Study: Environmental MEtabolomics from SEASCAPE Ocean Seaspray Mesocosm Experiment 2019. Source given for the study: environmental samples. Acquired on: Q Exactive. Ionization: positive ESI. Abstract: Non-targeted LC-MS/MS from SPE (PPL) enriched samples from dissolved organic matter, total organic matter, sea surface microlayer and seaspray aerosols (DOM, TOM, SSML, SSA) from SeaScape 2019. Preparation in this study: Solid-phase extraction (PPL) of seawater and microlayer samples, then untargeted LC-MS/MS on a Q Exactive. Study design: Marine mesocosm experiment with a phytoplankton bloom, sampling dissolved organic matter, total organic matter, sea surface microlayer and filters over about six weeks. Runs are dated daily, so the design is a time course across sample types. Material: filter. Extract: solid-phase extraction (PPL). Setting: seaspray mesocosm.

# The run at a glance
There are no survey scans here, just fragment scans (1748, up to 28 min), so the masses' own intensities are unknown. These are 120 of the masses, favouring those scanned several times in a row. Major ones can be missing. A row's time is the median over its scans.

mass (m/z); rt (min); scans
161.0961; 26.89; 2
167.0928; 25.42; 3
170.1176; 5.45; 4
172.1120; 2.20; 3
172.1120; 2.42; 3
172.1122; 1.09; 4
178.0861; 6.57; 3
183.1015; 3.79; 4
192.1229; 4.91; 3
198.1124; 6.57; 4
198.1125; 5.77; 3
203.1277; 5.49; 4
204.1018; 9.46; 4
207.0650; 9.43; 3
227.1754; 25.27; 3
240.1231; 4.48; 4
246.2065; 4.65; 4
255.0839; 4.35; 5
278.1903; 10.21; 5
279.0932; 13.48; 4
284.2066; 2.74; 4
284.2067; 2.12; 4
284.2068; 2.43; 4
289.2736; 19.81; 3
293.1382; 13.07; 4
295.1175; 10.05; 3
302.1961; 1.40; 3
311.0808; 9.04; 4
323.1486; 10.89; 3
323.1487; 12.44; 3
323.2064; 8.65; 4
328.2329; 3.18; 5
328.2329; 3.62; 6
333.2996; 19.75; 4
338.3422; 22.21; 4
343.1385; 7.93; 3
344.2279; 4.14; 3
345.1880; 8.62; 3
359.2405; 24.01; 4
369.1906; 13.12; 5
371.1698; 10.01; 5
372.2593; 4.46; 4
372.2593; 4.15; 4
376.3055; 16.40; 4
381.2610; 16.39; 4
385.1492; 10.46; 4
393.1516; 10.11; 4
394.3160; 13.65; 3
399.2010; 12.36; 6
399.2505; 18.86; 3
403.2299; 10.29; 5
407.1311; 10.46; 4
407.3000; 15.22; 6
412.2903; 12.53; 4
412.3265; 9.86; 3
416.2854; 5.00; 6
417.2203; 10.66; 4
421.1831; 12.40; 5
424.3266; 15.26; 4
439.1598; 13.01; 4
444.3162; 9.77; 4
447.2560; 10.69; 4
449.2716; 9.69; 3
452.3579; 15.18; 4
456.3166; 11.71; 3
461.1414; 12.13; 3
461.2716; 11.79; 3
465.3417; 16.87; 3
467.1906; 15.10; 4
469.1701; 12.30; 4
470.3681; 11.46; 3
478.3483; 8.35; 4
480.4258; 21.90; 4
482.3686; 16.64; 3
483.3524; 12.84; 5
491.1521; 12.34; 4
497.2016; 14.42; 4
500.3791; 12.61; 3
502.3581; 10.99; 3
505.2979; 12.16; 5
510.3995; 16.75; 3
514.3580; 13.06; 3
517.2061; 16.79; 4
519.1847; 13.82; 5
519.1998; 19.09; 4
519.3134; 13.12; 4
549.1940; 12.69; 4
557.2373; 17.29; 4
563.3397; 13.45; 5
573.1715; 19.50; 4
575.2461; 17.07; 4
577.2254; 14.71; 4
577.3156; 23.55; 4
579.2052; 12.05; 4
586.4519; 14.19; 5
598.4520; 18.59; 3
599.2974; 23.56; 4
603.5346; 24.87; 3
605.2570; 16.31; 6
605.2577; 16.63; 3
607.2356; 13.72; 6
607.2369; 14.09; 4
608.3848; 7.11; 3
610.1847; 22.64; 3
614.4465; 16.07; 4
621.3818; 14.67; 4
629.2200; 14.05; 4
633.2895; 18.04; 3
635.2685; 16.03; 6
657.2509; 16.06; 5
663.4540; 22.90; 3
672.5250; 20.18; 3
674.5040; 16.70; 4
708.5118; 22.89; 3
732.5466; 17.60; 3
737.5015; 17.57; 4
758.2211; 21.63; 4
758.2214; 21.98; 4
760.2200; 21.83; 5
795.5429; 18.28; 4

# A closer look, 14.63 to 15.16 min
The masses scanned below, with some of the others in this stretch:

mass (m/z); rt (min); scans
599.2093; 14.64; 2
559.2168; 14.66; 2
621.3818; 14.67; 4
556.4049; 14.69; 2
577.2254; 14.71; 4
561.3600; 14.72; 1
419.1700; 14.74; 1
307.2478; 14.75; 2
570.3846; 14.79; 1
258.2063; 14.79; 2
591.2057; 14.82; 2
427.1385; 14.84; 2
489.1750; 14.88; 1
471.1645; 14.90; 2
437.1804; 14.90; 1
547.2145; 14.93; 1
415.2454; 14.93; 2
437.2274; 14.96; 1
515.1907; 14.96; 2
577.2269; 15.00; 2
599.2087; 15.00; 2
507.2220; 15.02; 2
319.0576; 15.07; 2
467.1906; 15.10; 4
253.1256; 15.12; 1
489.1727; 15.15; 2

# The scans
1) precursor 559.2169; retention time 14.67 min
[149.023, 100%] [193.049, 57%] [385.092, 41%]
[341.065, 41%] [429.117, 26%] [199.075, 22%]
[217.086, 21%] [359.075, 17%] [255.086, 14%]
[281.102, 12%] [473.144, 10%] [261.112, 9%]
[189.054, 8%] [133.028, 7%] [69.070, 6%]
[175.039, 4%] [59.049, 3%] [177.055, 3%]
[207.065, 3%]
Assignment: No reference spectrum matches. Tentative formulas, best first: C29H35O11+ 0.87. If C29H35O11+: assigned ions: 429.117 C22H21O9+, 385.092 C20H17O8+, 341.065 C18H13O7+, 199.075 C13H11O2+, 193.049 C10H9O4+, 149.023 C8H5O3+.

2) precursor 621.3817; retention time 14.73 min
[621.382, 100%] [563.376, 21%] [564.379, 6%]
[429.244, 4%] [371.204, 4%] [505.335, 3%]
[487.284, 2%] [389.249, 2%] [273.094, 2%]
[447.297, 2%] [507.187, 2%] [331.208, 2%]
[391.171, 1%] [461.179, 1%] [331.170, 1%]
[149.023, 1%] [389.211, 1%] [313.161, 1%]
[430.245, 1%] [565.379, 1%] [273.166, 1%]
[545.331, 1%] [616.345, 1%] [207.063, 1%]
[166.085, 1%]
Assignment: Assigned ions: 429.244 C20H38NaO8+, 389.249 C18H38NaO7+, 371.204 C17H32NaO7+, 331.208 C15H32NaO6+, 273.094 C10H18NaO7+, 149.023 C8H5O3+. Ion formula probably C29H58NaO12+. Estimated probability 0.69.
Structure candidates for C29H58O12 [M+Na]+, most likely first:
- CC(O)COC(C)COC(C)COC(C)COC(C)COC(C)COC(C)COC(C)COC(C)COCC(=O)O (in silico) (9%)
- CC(CO)OCC(C)OCC(C)OCC(C)OCC(C)OCC(C)OCC(C)OCC(C)OCC(C)OCC(=O)O (in silico) (5%)
- something else (86%)

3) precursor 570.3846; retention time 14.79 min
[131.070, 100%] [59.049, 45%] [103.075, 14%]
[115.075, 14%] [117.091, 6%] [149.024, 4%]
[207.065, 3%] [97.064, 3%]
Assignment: Peaks explained: 131.070 C6H11O3+, 59.049 C3H7O+. Ion formula probably C27H56NO11+. Estimated probability 0.76.

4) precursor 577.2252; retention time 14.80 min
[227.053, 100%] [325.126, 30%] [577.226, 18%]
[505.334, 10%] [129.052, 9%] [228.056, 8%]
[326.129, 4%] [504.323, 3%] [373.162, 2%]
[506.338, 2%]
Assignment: Fragment formulas: 325.126 C14H22NaO7+, 227.053 C8H12NaO6+, 129.052 C4H10NaO3+. C27H38NaO12+; most likely C27H38O12 as [M+Na]+. No structure assigned. Estimated probability 0.93.

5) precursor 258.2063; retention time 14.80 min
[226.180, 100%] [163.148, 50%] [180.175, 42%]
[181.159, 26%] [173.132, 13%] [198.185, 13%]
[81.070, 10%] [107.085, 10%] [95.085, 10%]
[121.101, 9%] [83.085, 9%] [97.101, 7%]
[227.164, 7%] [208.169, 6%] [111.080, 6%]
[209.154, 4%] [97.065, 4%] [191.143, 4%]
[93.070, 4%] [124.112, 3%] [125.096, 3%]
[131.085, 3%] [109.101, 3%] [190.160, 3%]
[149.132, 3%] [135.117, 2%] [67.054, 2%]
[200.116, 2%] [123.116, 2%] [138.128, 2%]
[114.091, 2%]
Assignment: Assigned product ions: 226.180 C13H24NO2+, 198.185 C12H24NO+, 181.159 C12H21O+, 180.175 C12H22N+, 173.132 C13H17+, 163.148 C12H19+. C14H28NO3+; most likely C14H27NO3 as [M+H]+. No structure assigned. Estimated probability 0.99.
Structure candidates for C14H27NO3 [M+H]+, most likely first:
- COC(=O)CCCCCCCCCCCC(N)=O (in silico) (9%)
- 14-amino-14-oxotetradecanoic acid, NC(=O)CCCCCCCCCCCCC(=O)O (in silico) (3%)
- something else (88%)

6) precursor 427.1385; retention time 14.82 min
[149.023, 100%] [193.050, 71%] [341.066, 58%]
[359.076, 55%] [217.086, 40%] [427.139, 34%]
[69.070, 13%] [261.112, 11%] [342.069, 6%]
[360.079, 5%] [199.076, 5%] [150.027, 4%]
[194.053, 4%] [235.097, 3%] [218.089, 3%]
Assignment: Fragments: 193.050 C10H9O4+, 149.023 C8H5O3+. C23H23O8+; most likely C23H22O8 as [M+H]+. No structure assigned. Estimated probability 0.82.

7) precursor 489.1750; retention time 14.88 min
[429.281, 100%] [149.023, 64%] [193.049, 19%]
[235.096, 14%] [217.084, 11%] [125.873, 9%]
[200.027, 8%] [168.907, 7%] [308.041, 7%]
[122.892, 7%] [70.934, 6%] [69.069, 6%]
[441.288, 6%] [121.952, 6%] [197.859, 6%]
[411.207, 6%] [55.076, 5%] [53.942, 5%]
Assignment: Ion formula C25H29O10+; adduct and structure open. A better scan would help confirm this.

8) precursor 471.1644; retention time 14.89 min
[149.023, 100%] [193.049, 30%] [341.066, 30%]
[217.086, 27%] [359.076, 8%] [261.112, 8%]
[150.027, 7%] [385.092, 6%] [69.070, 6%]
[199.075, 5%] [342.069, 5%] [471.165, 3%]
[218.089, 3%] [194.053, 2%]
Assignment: Ion formula probably C25H27O9+. Possibly formed in the source. Estimated probability 0.66.

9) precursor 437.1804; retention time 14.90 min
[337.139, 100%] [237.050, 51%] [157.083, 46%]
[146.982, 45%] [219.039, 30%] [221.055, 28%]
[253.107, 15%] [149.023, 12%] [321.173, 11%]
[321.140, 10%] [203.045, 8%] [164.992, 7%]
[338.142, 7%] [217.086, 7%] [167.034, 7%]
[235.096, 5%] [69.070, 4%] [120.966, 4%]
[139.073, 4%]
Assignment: Ion formula probably C22H29O9+. A better scan would help confirm this. Much of the strong signal is not assigned to this ion.

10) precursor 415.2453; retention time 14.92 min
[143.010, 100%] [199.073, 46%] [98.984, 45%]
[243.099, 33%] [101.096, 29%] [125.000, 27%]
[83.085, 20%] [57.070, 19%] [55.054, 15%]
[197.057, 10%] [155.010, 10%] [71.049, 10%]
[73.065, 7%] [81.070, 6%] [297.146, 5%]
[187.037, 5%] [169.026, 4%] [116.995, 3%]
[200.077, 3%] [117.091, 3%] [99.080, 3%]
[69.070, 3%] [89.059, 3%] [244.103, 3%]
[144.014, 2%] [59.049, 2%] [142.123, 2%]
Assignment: Assigned ions: 243.099 C8H20O6P+, 199.073 C6H16O5P+, 143.010 C2H8O5P+, 98.984 H4O4P+. C18H40O8P+; most likely C18H39O8P as [M+H]+. No structure assigned. Estimated probability 0.99.

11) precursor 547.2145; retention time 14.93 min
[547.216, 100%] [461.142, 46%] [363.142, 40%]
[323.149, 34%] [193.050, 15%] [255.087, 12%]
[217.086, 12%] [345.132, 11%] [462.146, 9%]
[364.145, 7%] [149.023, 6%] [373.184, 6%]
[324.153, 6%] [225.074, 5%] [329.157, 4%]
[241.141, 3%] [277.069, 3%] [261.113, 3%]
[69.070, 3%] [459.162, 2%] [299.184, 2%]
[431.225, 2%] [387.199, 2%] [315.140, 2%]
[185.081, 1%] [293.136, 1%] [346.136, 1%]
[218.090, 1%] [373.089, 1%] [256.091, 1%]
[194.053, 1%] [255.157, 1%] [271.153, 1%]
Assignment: C26H36NaO11+; most likely C26H36O11 as [M+Na]+. No structure assigned. Estimated probability 0.91.

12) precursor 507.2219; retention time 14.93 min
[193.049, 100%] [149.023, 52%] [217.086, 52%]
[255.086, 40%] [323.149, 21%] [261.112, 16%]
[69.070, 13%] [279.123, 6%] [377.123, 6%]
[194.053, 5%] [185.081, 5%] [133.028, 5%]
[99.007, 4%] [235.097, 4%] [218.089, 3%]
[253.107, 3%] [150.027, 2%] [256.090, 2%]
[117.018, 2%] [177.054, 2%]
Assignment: Peaks explained: 193.049 C10H9O4+, 149.023 C8H5O3+. Ion formula probably C26H35O10+. Estimated probability 0.78.

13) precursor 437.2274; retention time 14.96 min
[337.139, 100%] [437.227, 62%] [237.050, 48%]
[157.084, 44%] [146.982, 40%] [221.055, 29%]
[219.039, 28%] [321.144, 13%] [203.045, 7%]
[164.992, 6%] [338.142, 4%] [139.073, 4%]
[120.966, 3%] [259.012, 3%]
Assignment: Comes out with scan 10, and the two masses fit one molecule, C18H39O8P, as [M+H]+ there and [M+Na]+ here. The ion is then C18H39NaO8P+.
Structure candidates for C18H39O8P [M+Na]+, most likely first:
- bis(2-butoxyethyl) 2-(4-hydroxybutoxy)ethyl phosphate, CCCCOCCOP(=O)(OCCOCCCC)OCCOCCCCO (36%)
- bis(2-butoxyethyl) 2-(3-hydroxybutoxy)ethyl phosphate, CCCCOCCOP(=O)(OCCOCCCC)OCCOCCC(C)O (25%)
- bis(2-butoxyethyl) 2-(2-hydroxybutoxy)ethyl phosphate, CCCCOCCOP(=O)(OCCOCCCC)OCCOCC(O)CC (in silico) (4%)
- something else (35%)

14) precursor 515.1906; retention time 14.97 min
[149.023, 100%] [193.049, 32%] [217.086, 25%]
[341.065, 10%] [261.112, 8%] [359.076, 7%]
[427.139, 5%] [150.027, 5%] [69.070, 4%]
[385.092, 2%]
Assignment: Fragment formulas: 359.076 C18H15O8+, 341.065 C18H13O7+, 261.112 C15H17O4+, 217.086 C13H13O3+, 193.049 C10H9O4+, 149.023 C8H5O3+. Ion formula probably C27H31O10+. Estimated probability 0.57.

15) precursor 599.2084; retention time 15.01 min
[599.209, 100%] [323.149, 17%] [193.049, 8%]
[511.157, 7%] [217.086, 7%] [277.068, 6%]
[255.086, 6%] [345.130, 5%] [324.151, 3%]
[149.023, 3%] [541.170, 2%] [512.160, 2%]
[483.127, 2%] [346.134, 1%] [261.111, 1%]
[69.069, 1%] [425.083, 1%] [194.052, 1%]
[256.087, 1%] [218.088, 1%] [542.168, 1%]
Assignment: Peaks explained: 511.157 C25H28NaO10+, 323.149 C17H23O6+, 217.086 C13H13O3+, 193.049 C10H9O4+. C29H36NaO12+; most likely C29H36O12 as [M+Na]+. No structure assigned. Estimated probability 0.95.
Structure candidates for C29H36O12 [M+Na]+, most likely first:
- CC(C)(COC(=O)c1ccc(C(=O)OCCOCCO)cc1)COC(=O)c1ccc(C(=O)OCCOCCO)cc1 (in silico) (16%)
- something else (84%)

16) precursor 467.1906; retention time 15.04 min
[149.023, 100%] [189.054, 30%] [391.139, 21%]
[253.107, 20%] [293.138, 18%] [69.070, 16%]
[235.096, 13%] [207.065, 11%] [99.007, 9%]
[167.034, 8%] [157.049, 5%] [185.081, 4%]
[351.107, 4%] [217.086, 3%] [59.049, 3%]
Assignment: Assigned ions: 391.139 C20H23O8+, 253.107 C13H17O5+, 189.054 C11H9O3+, 149.023 C8H5O3+. Ion formula C23H31O10+; adduct and structure open. Estimated probability 0.95.

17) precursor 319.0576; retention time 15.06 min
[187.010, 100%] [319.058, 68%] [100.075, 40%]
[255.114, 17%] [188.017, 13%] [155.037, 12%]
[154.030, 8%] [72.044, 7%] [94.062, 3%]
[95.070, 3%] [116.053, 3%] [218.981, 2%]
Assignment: Fragment formulas: 255.114 C10H20N2NaO2S+, 188.017 C5H11NNaOS2+, 100.075 C5H10NO+. C10H20N2NaO2S3+; most likely C10H20N2O2S3 as [M+Na]+. No structure assigned. Estimated probability 0.80.
Structure candidates for C10H20N2O2S3 [M+Na]+, most likely first:
- CCN(CC)C(=O)SSSC(=O)N(CC)CC (in silico) (20%)
- something else (80%)

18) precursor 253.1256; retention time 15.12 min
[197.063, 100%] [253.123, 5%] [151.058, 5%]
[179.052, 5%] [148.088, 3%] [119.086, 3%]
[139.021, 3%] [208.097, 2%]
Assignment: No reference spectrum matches. Tentative formulas, best first: C14H21O2S+ 0.83. Mass differences fit C4H8 to 197.063.

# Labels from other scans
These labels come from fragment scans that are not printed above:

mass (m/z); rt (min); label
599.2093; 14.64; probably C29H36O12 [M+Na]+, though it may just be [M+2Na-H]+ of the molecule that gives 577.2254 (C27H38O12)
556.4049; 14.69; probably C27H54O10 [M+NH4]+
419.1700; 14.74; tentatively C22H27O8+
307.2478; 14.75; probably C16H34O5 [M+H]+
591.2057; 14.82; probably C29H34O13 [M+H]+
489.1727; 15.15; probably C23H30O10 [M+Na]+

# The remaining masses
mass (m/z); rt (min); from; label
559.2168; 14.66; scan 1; unknown
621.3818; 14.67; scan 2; tentatively C29H58NaO12+
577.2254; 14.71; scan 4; probably C27H38O12 [M+Na]+
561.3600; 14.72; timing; probably [M+Na]+ of the molecule that gives 556.4049 (C27H54O10)
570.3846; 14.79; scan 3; tentatively C27H56NO11+
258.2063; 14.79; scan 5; probably C14H27NO3 [M+H]+
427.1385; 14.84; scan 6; probably C23H22O8 [M+H]+
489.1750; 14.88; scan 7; probably C25H29O10+
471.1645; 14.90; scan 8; tentatively C25H27O9+
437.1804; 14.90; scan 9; tentatively C22H29O9+ (the spectrum may be mixed)
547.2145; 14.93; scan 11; probably C26H36O11 [M+Na]+
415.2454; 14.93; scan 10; probably C18H39O8P [M+H]+
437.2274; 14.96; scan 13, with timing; probably [M+Na]+ of the molecule that gives 415.2454 (C18H39O8P)
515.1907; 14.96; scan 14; tentatively C27H31O10+
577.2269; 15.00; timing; probably [M+H]+ of the molecule that gives 599.2087 (C29H36O12)
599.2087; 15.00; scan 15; probably C29H36O12 [M+Na]+
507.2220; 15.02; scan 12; tentatively C26H35O10+
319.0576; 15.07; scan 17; probably C10H20N2O2S3 [M+Na]+
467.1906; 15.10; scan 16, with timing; probably [M+H]+ of the molecule that gives 489.1727 (C23H30O10)
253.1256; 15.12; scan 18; unknown

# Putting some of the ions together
- At 14.69 min, 2 masses probably come from one molecule, C27H54O10: 556.4049 [M+NH4]+ and 561.3600 [M+Na]+.
- At 14.93 min, 2 masses probably come from one molecule, C18H39O8P: 415.2454 [M+H]+ and 437.2274 [M+Na]+.
- At 15.00 min, 2 masses probably come from one molecule, C29H36O12: 599.2087 [M+Na]+ and 577.2269 [M+H]+.
- At 15.15 min, 2 masses probably come from one molecule, C23H30O10: 489.1727 [M+Na]+ and 467.1906 [M+H]+.